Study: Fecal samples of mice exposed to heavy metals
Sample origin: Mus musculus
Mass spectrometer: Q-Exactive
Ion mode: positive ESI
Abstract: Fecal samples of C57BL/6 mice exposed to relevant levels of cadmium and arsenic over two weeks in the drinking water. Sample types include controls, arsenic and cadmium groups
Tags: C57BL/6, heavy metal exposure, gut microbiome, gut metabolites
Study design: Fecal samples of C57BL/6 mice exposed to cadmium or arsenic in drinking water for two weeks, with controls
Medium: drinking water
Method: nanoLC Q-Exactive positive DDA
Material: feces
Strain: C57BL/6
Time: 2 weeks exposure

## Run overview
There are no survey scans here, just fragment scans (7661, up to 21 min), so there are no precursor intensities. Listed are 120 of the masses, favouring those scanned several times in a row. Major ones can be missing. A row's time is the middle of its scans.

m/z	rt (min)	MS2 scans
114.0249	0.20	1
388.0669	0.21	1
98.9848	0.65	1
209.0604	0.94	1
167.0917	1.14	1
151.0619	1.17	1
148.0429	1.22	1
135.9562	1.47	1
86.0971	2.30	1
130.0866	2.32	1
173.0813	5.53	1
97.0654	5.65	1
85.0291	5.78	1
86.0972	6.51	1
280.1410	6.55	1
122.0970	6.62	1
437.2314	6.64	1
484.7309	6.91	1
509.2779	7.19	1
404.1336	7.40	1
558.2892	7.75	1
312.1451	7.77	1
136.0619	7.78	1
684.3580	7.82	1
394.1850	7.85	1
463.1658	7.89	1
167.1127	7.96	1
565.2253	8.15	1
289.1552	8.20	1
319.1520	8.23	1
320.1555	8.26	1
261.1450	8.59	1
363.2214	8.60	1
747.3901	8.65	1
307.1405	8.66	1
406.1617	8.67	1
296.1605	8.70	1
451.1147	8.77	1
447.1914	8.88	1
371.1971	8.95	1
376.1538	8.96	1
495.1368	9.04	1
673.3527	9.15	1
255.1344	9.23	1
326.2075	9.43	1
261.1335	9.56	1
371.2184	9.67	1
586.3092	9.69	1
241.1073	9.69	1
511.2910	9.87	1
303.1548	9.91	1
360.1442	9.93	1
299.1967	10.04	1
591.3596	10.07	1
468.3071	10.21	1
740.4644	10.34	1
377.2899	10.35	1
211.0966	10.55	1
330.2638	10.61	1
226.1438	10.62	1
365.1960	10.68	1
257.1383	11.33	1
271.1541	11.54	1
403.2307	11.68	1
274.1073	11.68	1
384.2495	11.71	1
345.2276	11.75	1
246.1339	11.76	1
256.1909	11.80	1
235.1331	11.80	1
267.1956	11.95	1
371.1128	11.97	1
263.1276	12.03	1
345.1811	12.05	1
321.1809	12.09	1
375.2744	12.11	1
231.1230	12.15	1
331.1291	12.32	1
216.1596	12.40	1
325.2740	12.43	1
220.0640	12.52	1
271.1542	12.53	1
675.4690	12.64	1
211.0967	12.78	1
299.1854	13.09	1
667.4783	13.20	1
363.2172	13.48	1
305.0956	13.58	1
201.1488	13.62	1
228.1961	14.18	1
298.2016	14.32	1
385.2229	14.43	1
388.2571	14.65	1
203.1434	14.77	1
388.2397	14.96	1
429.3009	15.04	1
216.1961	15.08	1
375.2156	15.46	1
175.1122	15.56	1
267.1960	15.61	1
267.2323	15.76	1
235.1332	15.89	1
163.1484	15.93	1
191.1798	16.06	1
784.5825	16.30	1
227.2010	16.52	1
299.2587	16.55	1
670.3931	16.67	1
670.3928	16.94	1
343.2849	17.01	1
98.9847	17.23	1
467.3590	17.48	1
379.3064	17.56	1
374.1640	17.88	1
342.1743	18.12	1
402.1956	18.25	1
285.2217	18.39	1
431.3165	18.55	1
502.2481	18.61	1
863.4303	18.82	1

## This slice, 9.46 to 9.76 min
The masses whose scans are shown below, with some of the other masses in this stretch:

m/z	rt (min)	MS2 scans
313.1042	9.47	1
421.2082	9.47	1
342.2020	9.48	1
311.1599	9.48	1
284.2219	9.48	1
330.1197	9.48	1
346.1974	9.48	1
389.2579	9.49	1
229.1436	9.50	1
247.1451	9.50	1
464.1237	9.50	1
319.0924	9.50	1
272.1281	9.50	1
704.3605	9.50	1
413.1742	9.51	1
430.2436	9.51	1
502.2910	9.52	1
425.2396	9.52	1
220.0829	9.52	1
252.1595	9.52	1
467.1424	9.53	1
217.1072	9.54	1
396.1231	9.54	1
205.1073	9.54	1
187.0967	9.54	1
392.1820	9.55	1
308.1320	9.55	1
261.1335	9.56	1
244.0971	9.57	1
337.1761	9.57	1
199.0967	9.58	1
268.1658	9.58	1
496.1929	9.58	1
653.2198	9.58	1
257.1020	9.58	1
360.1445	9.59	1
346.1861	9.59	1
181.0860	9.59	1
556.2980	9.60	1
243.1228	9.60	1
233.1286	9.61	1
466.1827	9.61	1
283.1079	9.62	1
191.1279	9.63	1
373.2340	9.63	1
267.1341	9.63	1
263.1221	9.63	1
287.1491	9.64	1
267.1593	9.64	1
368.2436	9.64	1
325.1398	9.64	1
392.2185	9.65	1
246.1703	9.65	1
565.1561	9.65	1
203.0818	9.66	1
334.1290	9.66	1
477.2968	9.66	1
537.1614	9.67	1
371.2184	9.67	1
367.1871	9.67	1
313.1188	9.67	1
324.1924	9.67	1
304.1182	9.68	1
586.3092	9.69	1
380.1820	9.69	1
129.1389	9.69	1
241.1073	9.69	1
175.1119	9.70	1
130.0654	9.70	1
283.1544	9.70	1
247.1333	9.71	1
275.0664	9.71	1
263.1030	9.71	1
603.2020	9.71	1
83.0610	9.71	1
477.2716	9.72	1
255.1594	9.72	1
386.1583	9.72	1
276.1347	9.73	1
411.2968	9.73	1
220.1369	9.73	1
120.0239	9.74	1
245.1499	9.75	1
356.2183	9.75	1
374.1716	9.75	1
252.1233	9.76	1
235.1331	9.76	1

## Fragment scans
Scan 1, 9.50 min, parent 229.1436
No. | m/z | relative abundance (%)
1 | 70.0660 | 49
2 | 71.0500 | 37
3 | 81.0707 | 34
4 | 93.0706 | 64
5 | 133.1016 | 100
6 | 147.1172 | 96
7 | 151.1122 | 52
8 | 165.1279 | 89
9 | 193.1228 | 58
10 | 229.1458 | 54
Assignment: Precursor loses 2 H2O to 193.1228, CH2O2 + H2O to 165.1279. Low-mass fragments fit 93.0706 C7H9+, 81.0707 C6H9+, 71.0500 C4H7O+, 70.0660 C4H8N+. Commonly read as 70.0660 (proline immonium), though other structures fit. No formula scored well. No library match.

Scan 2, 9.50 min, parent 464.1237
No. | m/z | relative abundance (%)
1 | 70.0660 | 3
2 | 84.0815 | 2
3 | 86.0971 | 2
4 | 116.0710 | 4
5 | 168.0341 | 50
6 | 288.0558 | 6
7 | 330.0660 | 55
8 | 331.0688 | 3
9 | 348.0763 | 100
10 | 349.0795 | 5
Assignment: No formula scored well. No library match.

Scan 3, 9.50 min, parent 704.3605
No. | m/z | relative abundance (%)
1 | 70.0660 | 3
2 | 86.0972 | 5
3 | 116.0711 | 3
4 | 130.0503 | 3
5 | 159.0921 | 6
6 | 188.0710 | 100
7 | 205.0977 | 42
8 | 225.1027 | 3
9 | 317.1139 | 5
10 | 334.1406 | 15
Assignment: Low-mass fragments fit 159.0921 C10H11N2+. Ranked ion formulas (unconfirmed): C32H54N3O14+, score 0.21. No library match.

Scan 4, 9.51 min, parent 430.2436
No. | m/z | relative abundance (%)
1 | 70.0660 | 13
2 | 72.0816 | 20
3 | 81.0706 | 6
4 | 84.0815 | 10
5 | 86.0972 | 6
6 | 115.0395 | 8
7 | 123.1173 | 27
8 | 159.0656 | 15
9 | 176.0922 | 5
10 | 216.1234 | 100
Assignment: [M+H]+ of C21H35NO8, probably COC(=O)CCC(=O)OCCN1C(C)(C)CC(OC(=O)CCC(=O)OC)CC1(C)C.
Possible structures for C21H35NO8 [M+H]+ (probability):
COC(=O)CCC(=O)OCCN1C(C)(C)CC(OC(=O)CCC(=O)OC)CC1(C)C (0.74)
none of these (0.26)
Peaks:
m/z 216.1234 C10H18NO4+
m/z 176.0922 C7H14NO4+
m/z 159.0656 C7H11O4+ (*CCOC(=O)CCC(=O)OC)
m/z 123.1173 C9H15+
m/z 115.0395 C5H7O3+ (*C(=O)CCC(=O)OC)
m/z 86.0972 C5H12N+
m/z 84.0815 C5H10N+ tetrahydropyridinium (piperidine type)
m/z 81.0706 C6H9+
m/z 72.0816 C4H10N+
m/z 70.0660 C4H8N+

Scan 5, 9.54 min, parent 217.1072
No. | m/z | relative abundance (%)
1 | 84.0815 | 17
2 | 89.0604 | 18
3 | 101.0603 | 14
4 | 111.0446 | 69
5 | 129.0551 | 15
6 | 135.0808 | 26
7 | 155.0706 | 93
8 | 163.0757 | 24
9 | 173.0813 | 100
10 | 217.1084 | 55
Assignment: Precursor loses 3 H2O to 163.0757. Low-mass fragments fit 111.0446 C6H7O2+, 101.0603 C5H9O2+, 89.0604 C4H9O2+, 84.0815 C5H10N+. Commonly read as 89.0604 (polyethylene glycol unit), 84.0815 (lysine or pipecolate immonium), though other structures fit. No formula scored well. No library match.

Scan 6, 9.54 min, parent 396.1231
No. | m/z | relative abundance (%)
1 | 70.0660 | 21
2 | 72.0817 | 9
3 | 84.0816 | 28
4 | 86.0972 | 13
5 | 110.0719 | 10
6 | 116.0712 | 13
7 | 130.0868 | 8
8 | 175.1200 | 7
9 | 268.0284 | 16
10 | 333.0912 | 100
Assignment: Best ion formula, uncertain: C17H22N3O6S+.
Peaks:
m/z 333.0912 C16H17N2O4S+ (loss of CH5NO2)
m/z 268.0284 C11H10NO5S+
m/z 130.0868 C6H12NO2+
m/z 116.0712 C5H10NO2+
m/z 110.0719 C5H8N3+
m/z 86.0972 C5H12N+
m/z 84.0816 C5H10N+
m/z 72.0817 C4H10N+
m/z 70.0660 C4H8N+

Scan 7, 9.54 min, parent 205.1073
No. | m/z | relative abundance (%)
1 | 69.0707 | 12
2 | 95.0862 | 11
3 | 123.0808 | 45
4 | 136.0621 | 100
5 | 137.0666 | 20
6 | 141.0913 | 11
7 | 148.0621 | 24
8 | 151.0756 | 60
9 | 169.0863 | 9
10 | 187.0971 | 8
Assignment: Ion C9H17O5+, likely [M+H]+ of C9H16O5; structure open.

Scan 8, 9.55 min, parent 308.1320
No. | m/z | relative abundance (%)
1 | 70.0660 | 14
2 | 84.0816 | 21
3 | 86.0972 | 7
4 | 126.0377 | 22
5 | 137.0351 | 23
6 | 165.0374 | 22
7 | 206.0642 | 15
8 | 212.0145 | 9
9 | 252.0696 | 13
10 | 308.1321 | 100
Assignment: Precursor loses C4H8 to 252.0696. Low-mass fragments fit 86.0972 C5H12N+, 84.0816 C5H10N+, 70.0660 C4H8N+. Commonly read as 86.0972 (leucine or isoleucine immonium), 84.0816 (lysine or pipecolate immonium), 70.0660 (proline immonium), though other structures fit. No formula scored well. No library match.

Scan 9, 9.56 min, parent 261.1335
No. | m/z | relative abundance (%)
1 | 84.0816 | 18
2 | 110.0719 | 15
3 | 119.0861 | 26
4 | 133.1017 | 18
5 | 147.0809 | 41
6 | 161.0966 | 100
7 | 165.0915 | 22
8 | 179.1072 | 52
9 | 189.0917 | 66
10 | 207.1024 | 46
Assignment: Precursor loses 3 H2O to 207.1024. Low-mass fragments fit 84.0816 C5H10N+. Commonly read as 84.0816 (lysine or pipecolate immonium), though other structures fit. No formula scored well. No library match.

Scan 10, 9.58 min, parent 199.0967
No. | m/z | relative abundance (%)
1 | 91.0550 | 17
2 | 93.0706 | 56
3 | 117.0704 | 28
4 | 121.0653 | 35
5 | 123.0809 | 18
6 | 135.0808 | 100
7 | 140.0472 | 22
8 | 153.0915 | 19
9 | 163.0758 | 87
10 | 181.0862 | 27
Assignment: Precursor loses H2O to 181.0862, 2 H2O to 163.0758, CH2O2 to 153.0915, CH2O2 + H2O to 135.0808. Low-mass fragments fit 121.0653 C8H9O+, 93.0706 C7H9+, 91.0550 C7H7+. Commonly read as 91.0550 (benzyl or tropylium), though other structures fit. No formula scored well. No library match.

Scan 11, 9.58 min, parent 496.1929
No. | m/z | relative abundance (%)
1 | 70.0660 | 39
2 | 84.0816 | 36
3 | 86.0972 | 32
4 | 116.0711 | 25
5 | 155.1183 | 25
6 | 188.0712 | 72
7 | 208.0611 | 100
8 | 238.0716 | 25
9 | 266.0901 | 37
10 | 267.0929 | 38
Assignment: Low-mass fragments fit 116.0711 C5H10NO2+, 86.0972 C5H12N+, 84.0816 C5H10N+, 70.0660 C4H8N+. Commonly read as 84.0816 (lysine or pipecolate immonium), 70.0660 (proline immonium), though other structures fit. Ranked ion formulas (unconfirmed): C22H30N3O10+, score 0.32. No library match.

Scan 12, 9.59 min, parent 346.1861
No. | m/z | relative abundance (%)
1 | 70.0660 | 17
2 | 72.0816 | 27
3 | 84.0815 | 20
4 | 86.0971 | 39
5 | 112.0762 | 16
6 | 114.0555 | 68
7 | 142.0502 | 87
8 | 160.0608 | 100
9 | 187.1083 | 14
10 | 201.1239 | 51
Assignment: Low-mass fragments fit 142.0502 C6H8NO3+, 114.0555 C5H8NO2+, 112.0762 C6H10NO+, 86.0971 C5H12N+, 84.0815 C5H10N+, 72.0816 C4H10N+, 70.0660 C4H8N+. Commonly read as 86.0971 (leucine or isoleucine immonium), 84.0815 (lysine or pipecolate immonium), 70.0660 (proline immonium), though other structures fit. No formula scored well. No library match.

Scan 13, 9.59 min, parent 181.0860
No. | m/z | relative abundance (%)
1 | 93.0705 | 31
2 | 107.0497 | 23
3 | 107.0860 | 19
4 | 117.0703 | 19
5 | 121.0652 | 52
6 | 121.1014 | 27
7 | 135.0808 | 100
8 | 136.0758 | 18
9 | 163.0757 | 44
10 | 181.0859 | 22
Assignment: Precursor loses H2O to 163.0757, CH2O2 to 135.0808, C2H4O2 to 121.0652, CH2O2 + H2O to 117.0703. Low-mass fragments fit 121.1014 C9H13+, 117.0703 C9H9+, 107.0860 C8H11+, 107.0497 C7H7O+, 93.0705 C7H9+. No formula scored well. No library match.

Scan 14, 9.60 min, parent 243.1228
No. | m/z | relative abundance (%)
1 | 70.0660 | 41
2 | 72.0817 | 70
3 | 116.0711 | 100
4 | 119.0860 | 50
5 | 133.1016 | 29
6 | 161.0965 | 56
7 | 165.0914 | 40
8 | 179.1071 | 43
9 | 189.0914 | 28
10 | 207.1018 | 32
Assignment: Precursor loses 2 H2O to 207.1018, 3 H2O to 189.0914, CH2O2 + H2O to 179.1071. Low-mass fragments fit 133.1016 C10H13+, 119.0860 C9H11+, 72.0817 C4H10N+, 70.0660 C4H8N+. Commonly read as 70.0660 (proline immonium), though other structures fit. No formula scored well. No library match.

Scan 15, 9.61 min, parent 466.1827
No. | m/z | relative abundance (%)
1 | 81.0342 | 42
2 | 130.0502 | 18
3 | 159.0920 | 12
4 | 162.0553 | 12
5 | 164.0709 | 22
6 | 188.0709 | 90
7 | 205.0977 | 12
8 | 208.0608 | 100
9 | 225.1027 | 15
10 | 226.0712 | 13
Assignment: Ion C21H28N3O9+, likely [M+H]+ of C21H27N3O9; structure open.
Peaks:
m/z 226.0712 C10H12NO5+
m/z 225.1027 C14H13N2O+
m/z 208.0608 C10H10NO4+
m/z 205.0977 C11H13N2O2+
m/z 188.0709 C11H10NO2+
m/z 164.0709 C9H10NO2+
m/z 162.0553 C9H8NO2+
m/z 159.0920 C10H11N2+
m/z 130.0502 C5H8NO3+
m/z 81.0342 C5H5O+

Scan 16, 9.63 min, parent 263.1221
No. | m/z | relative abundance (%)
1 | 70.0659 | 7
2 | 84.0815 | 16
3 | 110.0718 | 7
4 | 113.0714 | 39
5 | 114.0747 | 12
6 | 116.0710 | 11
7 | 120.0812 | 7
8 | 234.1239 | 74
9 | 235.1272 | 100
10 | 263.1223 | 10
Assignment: Ion C13H16N3O3+, likely [M+H]+ of C13H15N3O3; structure open. What was isolated is the M+1 isotope of that ion.

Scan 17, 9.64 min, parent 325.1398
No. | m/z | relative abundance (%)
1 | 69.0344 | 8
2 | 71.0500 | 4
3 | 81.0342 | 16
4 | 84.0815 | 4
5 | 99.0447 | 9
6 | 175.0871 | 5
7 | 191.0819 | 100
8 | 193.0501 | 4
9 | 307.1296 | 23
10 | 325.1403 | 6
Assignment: [M+H]+ of C15H20N2O6, probably Quinoxalinedione + 2Methyl +, Cc1cc2[nH]c(=O)c(=O)n(CC(O)C(O)C(O)CO)c2cc1C. Likely class: Diazanaphthalenes.
Possible structures for C15H20N2O6 [M+H]+ (probability):
Quinoxalinedione + 2Methyl +, Cc1cc2[nH]c(=O)c(=O)n(CC(O)C(O)C(O)CO)c2cc1C (0.83)
none of these (0.17)
Peaks:
m/z 325.1403 C15H21N2O6+ (precursor)
m/z 307.1296 C15H19N2O5+ (loss of H2O)
m/z 191.0819 C10H11N2O2+ (*n1c(=O)c(=O)[nH]c2cc(C)c(C)cc21)
m/z 175.0871 C10H11N2O+
m/z 99.0447 C5H7O2+
m/z 84.0815 C5H10N+
m/z 81.0342 C5H5O+
m/z 71.0500 C4H7O+
m/z 69.0344 C4H5O+

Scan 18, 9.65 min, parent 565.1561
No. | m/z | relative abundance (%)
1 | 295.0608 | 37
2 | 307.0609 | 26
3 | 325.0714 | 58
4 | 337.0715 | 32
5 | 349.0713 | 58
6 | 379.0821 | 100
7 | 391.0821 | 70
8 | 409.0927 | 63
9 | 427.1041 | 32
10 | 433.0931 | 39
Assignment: No formula scored well. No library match.

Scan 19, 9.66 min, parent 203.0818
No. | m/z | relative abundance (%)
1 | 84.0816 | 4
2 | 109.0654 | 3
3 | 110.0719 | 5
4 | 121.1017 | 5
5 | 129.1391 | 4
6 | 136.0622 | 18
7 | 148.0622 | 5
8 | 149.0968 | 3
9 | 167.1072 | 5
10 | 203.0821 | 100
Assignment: Low-mass fragments fit 121.1017 C9H13+, 109.0654 C7H9O+, 84.0816 C5H10N+. Commonly read as 84.0816 (lysine or pipecolate immonium), though other structures fit. No formula scored well. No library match.

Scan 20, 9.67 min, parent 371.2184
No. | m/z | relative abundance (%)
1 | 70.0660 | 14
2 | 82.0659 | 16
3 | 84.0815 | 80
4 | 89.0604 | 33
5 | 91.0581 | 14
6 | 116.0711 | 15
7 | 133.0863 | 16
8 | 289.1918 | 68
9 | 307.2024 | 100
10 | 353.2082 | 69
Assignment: Best ion formula, uncertain: C18H31N2O6+.
Peaks:
m/z 353.2082 C18H29N2O5+ (loss of H2O)
m/z 307.2024 C17H27N2O3+ (loss of CH2O2 + H2O)
m/z 289.1918 C17H25N2O2+
m/z 133.0863 C6H13O3+
m/z 116.0711 C5H10NO2+
m/z 89.0604 C4H9O2+
m/z 84.0815 C5H10N+
m/z 82.0659 C5H8N+
m/z 70.0660 C4H8N+

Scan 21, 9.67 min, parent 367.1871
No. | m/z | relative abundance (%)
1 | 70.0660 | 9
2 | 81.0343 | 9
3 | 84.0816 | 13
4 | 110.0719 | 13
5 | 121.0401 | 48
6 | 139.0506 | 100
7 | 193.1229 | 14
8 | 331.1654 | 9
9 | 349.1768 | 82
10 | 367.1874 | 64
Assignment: Best ion formula, uncertain: C18H27N2O6+.
Peaks:
m/z 367.1874 C18H27N2O6+ (precursor)
m/z 349.1768 C18H25N2O5+ (loss of H2O)
m/z 331.1654 C18H23N2O4+ (loss of 2 H2O)
m/z 193.1229 C12H17O2+
m/z 139.0506 C6H7N2O2+
m/z 121.0401 C6H5N2O+
m/z 84.0816 C5H10N+
m/z 81.0343 C5H5O+
m/z 70.0660 C4H8N+

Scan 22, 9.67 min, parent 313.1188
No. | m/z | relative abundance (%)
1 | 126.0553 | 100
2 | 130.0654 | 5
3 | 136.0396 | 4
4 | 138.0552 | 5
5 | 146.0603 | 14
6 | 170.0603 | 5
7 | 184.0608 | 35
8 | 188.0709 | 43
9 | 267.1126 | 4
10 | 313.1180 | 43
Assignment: Ion C17H17N2O4+, likely [M+H]+ of C17H16N2O4; structure open.
Possible structures for C17H16N2O4 [M+H]+ (probability):
Calipyridone C, Cc1cc(O)cc(=O)n1C(Cc1c[nH]c2ccccc12)C(=O)O (0.50)
2-(2,6-dihydroxyanilino)-3-(1H-indol-3-yl)propanoic acid, O=C(O)C(Cc1c[nH]c2ccccc12)Nc1c(O)cccc1O (0.03)
none of these (0.47)
Peaks:
m/z 313.1180 C17H17N2O4+ (precursor)
m/z 188.0709 C11H10NO2+
m/z 184.0608 C8H10NO4+
m/z 170.0603 C11H8NO+
m/z 146.0603 C9H8NO+
m/z 138.0552 C7H8NO2+
m/z 136.0396 C7H6NO2+
m/z 130.0654 C9H8N+
m/z 126.0553 C6H8NO2+

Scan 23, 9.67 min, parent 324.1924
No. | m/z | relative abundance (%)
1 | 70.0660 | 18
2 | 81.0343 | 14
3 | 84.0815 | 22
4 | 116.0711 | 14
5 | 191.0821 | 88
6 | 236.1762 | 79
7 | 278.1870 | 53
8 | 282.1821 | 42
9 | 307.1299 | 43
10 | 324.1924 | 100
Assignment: Ion C16H26N3O4+, likely [M+H]+ of C16H25N3O4; structure open.
Peaks:
m/z 324.1924 C16H26N3O4+ (precursor)
m/z 282.1821 C14H24N3O3+ (loss of C2H2O)
m/z 278.1870 C15H24N3O2+ (loss of CH2O2)
m/z 236.1762 C13H22N3O+ (loss of C3H4O3)
m/z 191.0821 C10H11N2O2+
m/z 116.0711 C5H10NO2+
m/z 84.0815 C5H10N+
m/z 81.0343 C5H5O+
m/z 70.0660 C4H8N+

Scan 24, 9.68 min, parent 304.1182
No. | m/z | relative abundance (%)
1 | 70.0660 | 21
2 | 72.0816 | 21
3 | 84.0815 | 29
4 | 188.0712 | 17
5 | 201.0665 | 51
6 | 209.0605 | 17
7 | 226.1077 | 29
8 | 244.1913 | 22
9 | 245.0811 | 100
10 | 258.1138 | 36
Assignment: The ion is C16H18NO5+.
Peaks:
m/z 258.1138 C15H16NO3+ (loss of CH2O2)
m/z 245.0811 C14H13O4+ (loss of C2H5NO)
m/z 209.0605 C14H9O2+
m/z 188.0712 C11H10NO2+
m/z 84.0815 C5H10N+
m/z 72.0816 C4H10N+
m/z 70.0660 C4H8N+

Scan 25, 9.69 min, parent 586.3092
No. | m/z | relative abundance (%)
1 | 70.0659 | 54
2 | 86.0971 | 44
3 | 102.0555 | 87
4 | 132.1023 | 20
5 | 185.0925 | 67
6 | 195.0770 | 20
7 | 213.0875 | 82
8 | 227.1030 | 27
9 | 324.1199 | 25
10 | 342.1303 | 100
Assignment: [M+H]+ of C26H43N5O10; a weak lead is CCC(C)C(NC(=O)C(CC(=O)O)NC(=O)C(NC(=O)C1CCCN1C(=O)C(N)CCC(=O)O)C(C)CC)C(=O)O or something close to it.
Peaks:
m/z 342.1303 C14H20N3O7+
m/z 324.1199 C14H18N3O6+
m/z 227.1030 C10H15N2O4+
m/z 213.0875 C9H13N2O4+
m/z 195.0770 C9H11N2O3+
m/z 185.0925 C8H13N2O3+
m/z 132.1023 C6H14NO2+
m/z 102.0555 C4H8NO2+
m/z 86.0971 C5H12N+
m/z 70.0659 C4H8N+

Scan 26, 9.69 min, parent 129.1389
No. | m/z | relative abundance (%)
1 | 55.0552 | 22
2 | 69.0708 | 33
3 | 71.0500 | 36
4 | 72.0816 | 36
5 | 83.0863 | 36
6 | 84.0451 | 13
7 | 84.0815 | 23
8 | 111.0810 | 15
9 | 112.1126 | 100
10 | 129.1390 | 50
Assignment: Ion C7H17N2+, likely [M+H]+ of C7H16N2; structure open.
Peaks:
m/z 129.1390 C7H17N2+ (precursor)
m/z 112.1126 C7H14N+ (loss of NH3)
m/z 84.0815 C5H10N+ (loss of C2H7N)
m/z 83.0863 C6H11+ (loss of CH6N2)
m/z 72.0816 C4H10N+ (loss of C3H7N)
m/z 69.0708 C5H9+ (loss of C2H8N2)
m/z 55.0552 C4H7+ (loss of C3H10N2)

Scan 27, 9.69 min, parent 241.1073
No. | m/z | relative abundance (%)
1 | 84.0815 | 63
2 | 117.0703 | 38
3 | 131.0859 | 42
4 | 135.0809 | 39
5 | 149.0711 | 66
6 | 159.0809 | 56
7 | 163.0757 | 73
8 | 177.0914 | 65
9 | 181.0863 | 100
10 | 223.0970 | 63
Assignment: Precursor loses H2O to 223.0970, C2H4O2 to 181.0863, CH2O2 + H2O to 177.0914. Low-mass fragments fit 131.0859 C10H11+, 117.0703 C9H9+, 84.0815 C5H10N+. Commonly read as 84.0815 (lysine or pipecolate immonium), though other structures fit. No formula scored well. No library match.

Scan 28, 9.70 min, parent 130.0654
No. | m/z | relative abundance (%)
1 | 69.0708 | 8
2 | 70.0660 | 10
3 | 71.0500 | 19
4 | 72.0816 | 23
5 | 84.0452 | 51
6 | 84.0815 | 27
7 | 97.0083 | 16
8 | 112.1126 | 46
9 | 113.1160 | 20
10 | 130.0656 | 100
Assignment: Best ion formula, uncertain: C9H8N+. Some main peaks are unassigned, so the spectrum may be mixed.

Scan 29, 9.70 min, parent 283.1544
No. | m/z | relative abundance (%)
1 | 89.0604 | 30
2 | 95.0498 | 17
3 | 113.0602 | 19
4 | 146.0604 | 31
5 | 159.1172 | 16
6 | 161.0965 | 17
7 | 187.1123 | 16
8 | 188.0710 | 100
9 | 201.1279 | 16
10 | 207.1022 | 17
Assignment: Ion C15H23O5+, likely [M+H]+ of C15H22O5; structure open.
Possible structures for C15H22O5 [M+H]+ (probability):
artemisinin, CC1CCC2C(C)C(=O)OC3OC4(C)CCC1C32OO4 (0.16)
CC(C=CC1(O)C2(C)COC1(C)CC(O)C2)=CC(=O)O (0.08)
none of these (0.76)
Peaks:
m/z 207.1022 C12H15O3+ (loss of C3H8O2)
m/z 201.1279 C14H17O+
m/z 187.1123 C13H15O+
m/z 161.0965 C11H13O+
m/z 159.1172 C12H15+
m/z 113.0602 C6H9O2+
m/z 95.0498 C6H7O+
m/z 89.0604 C4H9O2+

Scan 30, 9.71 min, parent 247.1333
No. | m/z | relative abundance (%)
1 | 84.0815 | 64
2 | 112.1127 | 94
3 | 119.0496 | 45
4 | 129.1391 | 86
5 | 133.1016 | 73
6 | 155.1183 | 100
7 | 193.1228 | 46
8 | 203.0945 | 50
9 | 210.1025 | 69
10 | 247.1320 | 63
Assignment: Low-mass fragments fit 133.1016 C10H13+, 129.1391 C7H17N2+, 112.1127 C7H14N+, 84.0815 C5H10N+. Commonly read as 84.0815 (lysine or pipecolate immonium), though other structures fit. No formula scored well. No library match.

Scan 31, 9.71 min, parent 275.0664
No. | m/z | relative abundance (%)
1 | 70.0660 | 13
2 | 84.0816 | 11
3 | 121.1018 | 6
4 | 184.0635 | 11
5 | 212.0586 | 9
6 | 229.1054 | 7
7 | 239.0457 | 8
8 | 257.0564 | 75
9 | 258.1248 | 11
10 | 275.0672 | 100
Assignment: Ion C13H11N2O5+, likely [M+H]+ of C13H10N2O5; structure open.
Peaks:
m/z 275.0672 C13H11N2O5+ (precursor)
m/z 257.0564 C13H9N2O4+ (loss of H2O)
m/z 239.0457 C13H7N2O3+ (loss of 2 H2O)
m/z 212.0586 C12H8N2O2+•
m/z 184.0635 C11H8N2O+•

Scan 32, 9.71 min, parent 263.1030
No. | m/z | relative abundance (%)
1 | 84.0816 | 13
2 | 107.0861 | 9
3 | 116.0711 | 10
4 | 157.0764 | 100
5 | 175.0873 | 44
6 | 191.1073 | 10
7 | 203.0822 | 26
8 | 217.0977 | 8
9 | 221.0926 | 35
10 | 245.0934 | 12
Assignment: Ion C13H15N2O4+, likely [M+H]+ of C13H14N2O4; structure open.
Possible structures for C13H14N2O4 [M+H]+ (probability):
CC(=O)N1C(C(=O)O)CC2(O)c3ccccc3NC12 (0.23)
2-acetamido-3-(2-oxo-1,3-dihydroindol-3-yl)propanoic acid, CC(=O)NC(CC1C(=O)Nc2ccccc21)C(=O)O (0.06)
2-[acetyl(hydroxy)amino]-3-(1H-indol-3-yl)propanoic acid, CC(=O)N(O)C(Cc1c[nH]c2ccccc12)C(=O)O (0.03)
none of these (0.68)
Peaks:
m/z 245.0934 C13H13N2O3+ (loss of H2O)
m/z 221.0926 C11H13N2O3+ (loss of C2H2O)
m/z 217.0977 C12H13N2O2+ (loss of CH2O2)
m/z 203.0822 C11H11N2O2+ (loss of C2H4O2)
m/z 191.1073 C12H15O2+ (loss of CN2O2)
m/z 175.0873 C10H11N2O+ (loss of C3H4O3)
m/z 157.0764 C10H9N2+
m/z 116.0711 C5H10NO2+
m/z 107.0861 C8H11+
m/z 84.0816 C5H10N+

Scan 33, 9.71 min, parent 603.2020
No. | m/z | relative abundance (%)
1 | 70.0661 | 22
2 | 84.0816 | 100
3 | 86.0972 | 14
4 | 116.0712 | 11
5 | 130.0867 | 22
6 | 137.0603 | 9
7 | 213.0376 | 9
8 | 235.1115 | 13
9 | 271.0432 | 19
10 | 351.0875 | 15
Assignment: Low-mass fragments fit 116.0712 C5H10NO2+, 86.0972 C5H12N+, 84.0816 C5H10N+, 70.0661 C4H8N+. Commonly read as 84.0816 (lysine or pipecolate immonium), 70.0661 (proline immonium), though other structures fit. No formula scored well. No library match.

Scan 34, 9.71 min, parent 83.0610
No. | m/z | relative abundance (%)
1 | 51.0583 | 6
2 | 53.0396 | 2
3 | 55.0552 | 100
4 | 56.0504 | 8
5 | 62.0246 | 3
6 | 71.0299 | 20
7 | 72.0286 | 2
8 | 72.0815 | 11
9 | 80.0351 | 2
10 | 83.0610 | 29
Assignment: The ion is C4H7N2+. This scan alone may not settle the call.

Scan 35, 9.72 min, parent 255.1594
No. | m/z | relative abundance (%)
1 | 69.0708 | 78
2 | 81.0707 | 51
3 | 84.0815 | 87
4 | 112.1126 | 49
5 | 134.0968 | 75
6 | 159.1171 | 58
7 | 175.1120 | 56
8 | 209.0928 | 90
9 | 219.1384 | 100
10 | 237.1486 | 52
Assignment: Precursor loses H2O to 237.1486, 2 H2O to 219.1384. Low-mass fragments fit 134.0968 C9H12N+, 112.1126 C7H14N+, 84.0815 C5H10N+, 81.0707 C6H9+, 69.0708 C5H9+. Commonly read as 84.0815 (lysine or pipecolate immonium), though other structures fit. No formula scored well. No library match.

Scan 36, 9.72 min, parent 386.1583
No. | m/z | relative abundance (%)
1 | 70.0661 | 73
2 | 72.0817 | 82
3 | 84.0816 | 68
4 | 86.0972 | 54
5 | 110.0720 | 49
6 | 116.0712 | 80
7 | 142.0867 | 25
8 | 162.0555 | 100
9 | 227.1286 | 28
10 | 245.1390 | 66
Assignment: Precursor loses C2H8NO4P to 245.1390. Low-mass fragments fit 116.0712 C5H10NO2+, 86.0972 C5H12N+, 84.0816 C5H10N+, 72.0817 C4H10N+, 70.0661 C4H8N+. Commonly read as 86.0972 (leucine or isoleucine immonium), 84.0816 (lysine or pipecolate immonium), 70.0661 (proline immonium), though other structures fit. No formula scored well. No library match.

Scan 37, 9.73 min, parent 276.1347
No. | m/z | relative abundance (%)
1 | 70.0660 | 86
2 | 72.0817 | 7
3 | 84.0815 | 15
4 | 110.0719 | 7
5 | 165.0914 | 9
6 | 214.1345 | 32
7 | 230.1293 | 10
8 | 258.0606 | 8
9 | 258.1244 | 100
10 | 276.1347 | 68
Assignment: The ion is C14H18N3O3+.
Peaks:
m/z 276.1347 C14H18N3O3+ (precursor)
m/z 258.1244 C14H16N3O2+ (loss of H2O)
m/z 230.1293 C13H16N3O+ (loss of CH2O2)
m/z 214.1345 C13H16N3+ (loss of CH2O3)
m/z 165.0914 C10H13O2+
m/z 110.0719 C5H8N3+
m/z 84.0815 C5H10N+
m/z 72.0817 C4H10N+
m/z 70.0660 C4H8N+

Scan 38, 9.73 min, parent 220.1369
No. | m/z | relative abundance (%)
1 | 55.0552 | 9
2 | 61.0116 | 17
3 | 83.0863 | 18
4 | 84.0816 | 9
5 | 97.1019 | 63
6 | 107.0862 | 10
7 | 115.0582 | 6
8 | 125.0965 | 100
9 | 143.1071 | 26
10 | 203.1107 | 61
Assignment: The ion is C10H22NO2S+. Likely class: Lactones.
Peaks:
m/z 203.1107 C10H19O2S+ (loss of NH3)
m/z 143.1071 C8H15O2+ (loss of C2H7NS)
m/z 125.0965 C8H13O+
m/z 115.0582 C6H11S+
m/z 107.0862 C8H11+
m/z 97.1019 C7H13+
m/z 84.0816 C5H10N+
m/z 83.0863 C6H11+
m/z 61.0116 C2H5S+
m/z 55.0552 C4H7+

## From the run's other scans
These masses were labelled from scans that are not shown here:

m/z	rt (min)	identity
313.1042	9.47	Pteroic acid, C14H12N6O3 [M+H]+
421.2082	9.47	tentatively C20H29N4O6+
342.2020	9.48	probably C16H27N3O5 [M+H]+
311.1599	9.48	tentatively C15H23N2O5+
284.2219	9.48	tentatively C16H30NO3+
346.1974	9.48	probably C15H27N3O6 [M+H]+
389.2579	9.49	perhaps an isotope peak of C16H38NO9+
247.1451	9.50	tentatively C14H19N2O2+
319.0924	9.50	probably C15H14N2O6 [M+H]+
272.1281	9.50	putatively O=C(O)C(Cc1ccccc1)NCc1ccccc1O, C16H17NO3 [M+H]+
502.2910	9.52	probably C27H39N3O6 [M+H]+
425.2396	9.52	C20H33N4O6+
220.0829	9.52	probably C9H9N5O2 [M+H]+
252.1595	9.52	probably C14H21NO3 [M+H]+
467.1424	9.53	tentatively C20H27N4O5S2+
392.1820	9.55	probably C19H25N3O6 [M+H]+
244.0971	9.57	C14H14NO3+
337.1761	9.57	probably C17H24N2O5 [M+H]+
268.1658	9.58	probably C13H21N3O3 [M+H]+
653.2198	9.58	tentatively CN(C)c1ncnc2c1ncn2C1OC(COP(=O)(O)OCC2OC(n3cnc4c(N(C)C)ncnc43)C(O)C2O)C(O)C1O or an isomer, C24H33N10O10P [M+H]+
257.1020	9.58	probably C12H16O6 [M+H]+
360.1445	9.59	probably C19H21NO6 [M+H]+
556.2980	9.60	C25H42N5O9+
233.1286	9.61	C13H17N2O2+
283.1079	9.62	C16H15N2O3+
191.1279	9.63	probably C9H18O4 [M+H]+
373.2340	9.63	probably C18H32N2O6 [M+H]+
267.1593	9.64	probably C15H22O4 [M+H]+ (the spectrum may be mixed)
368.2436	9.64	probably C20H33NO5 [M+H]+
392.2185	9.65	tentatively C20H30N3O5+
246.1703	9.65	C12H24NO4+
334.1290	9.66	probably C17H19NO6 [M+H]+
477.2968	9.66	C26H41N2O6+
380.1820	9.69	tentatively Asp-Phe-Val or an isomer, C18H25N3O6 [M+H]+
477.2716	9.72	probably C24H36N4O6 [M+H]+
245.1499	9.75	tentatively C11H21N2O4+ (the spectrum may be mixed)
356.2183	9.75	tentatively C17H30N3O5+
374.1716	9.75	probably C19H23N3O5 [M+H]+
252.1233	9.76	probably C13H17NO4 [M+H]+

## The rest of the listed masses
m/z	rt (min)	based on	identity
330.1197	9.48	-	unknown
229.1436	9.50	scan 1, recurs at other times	unknown (perhaps background, or a peak's tail)
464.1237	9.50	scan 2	unknown
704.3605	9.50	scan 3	unknown
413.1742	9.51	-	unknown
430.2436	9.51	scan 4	likely COC(=O)CCC(=O)OCCN1C(C)(C)CC(OC(=O)CCC(=O)OC)CC1(C)C, C21H35NO8 [M+H]+, usually a lab contaminant
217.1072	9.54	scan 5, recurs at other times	unknown (perhaps background, or a peak's tail)
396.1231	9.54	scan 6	tentatively C17H22N3O6S+
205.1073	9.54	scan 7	probably C9H16O5 [M+H]+
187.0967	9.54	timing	probably [M+H-H2O]+ of the molecule that gives 205.1073 (C9H16O5)
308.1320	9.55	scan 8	unknown
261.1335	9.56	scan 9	unknown
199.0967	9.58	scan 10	unknown
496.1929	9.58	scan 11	unknown
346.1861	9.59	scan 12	unknown
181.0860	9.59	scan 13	unknown
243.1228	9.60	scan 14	unknown
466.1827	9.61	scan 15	probably C21H27N3O9 [M+H]+
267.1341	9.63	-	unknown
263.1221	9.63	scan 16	perhaps an isotope peak of C13H16N3O3+
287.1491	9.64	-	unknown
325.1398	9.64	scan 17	likely Quinoxalinedione + 2Methyl +, C15H20N2O6 [M+H]+
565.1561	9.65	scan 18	unknown
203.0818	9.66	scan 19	unknown
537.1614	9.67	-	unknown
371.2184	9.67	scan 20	tentatively C18H31N2O6+
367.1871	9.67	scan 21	tentatively C18H27N2O6+
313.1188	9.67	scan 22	probably C17H16N2O4 [M+H]+
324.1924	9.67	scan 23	probably C16H25N3O4 [M+H]+
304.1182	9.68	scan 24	C16H18NO5+
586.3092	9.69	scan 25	tentatively CCC(C)C(NC(=O)C(CC(=O)O)NC(=O)C(NC(=O)C1CCCN1C(=O)C(N)CCC(=O)O)C(C)CC)C(=O)O or an isomer, C26H43N5O10 [M+H]+
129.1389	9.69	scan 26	probably C7H16N2 [M+H]+
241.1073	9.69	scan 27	unknown
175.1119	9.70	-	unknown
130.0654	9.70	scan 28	tentatively C9H8N+ (the spectrum may be mixed)
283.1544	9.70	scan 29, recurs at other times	probably C15H22O5 [M+H]+ (perhaps background, or a peak's tail)
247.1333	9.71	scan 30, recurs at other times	unknown (perhaps background, or a peak's tail)
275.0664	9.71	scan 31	probably C13H10N2O5 [M+H]+
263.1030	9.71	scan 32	probably C13H14N2O4 [M+H]+
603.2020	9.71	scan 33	unknown
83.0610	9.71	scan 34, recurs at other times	probably C4H7N2+ (perhaps background, or a peak's tail)
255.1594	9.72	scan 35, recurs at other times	unknown (perhaps background, or a peak's tail)
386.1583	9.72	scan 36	unknown
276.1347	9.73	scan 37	C14H18N3O3+
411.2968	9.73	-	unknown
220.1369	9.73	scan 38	C10H22NO2S+
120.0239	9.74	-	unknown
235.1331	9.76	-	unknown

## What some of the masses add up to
- At 9.54 min, 2 masses probably come from one molecule, C9H16O5: 205.1073 [M+H]+ and 187.0967 [M+H-H2O]+.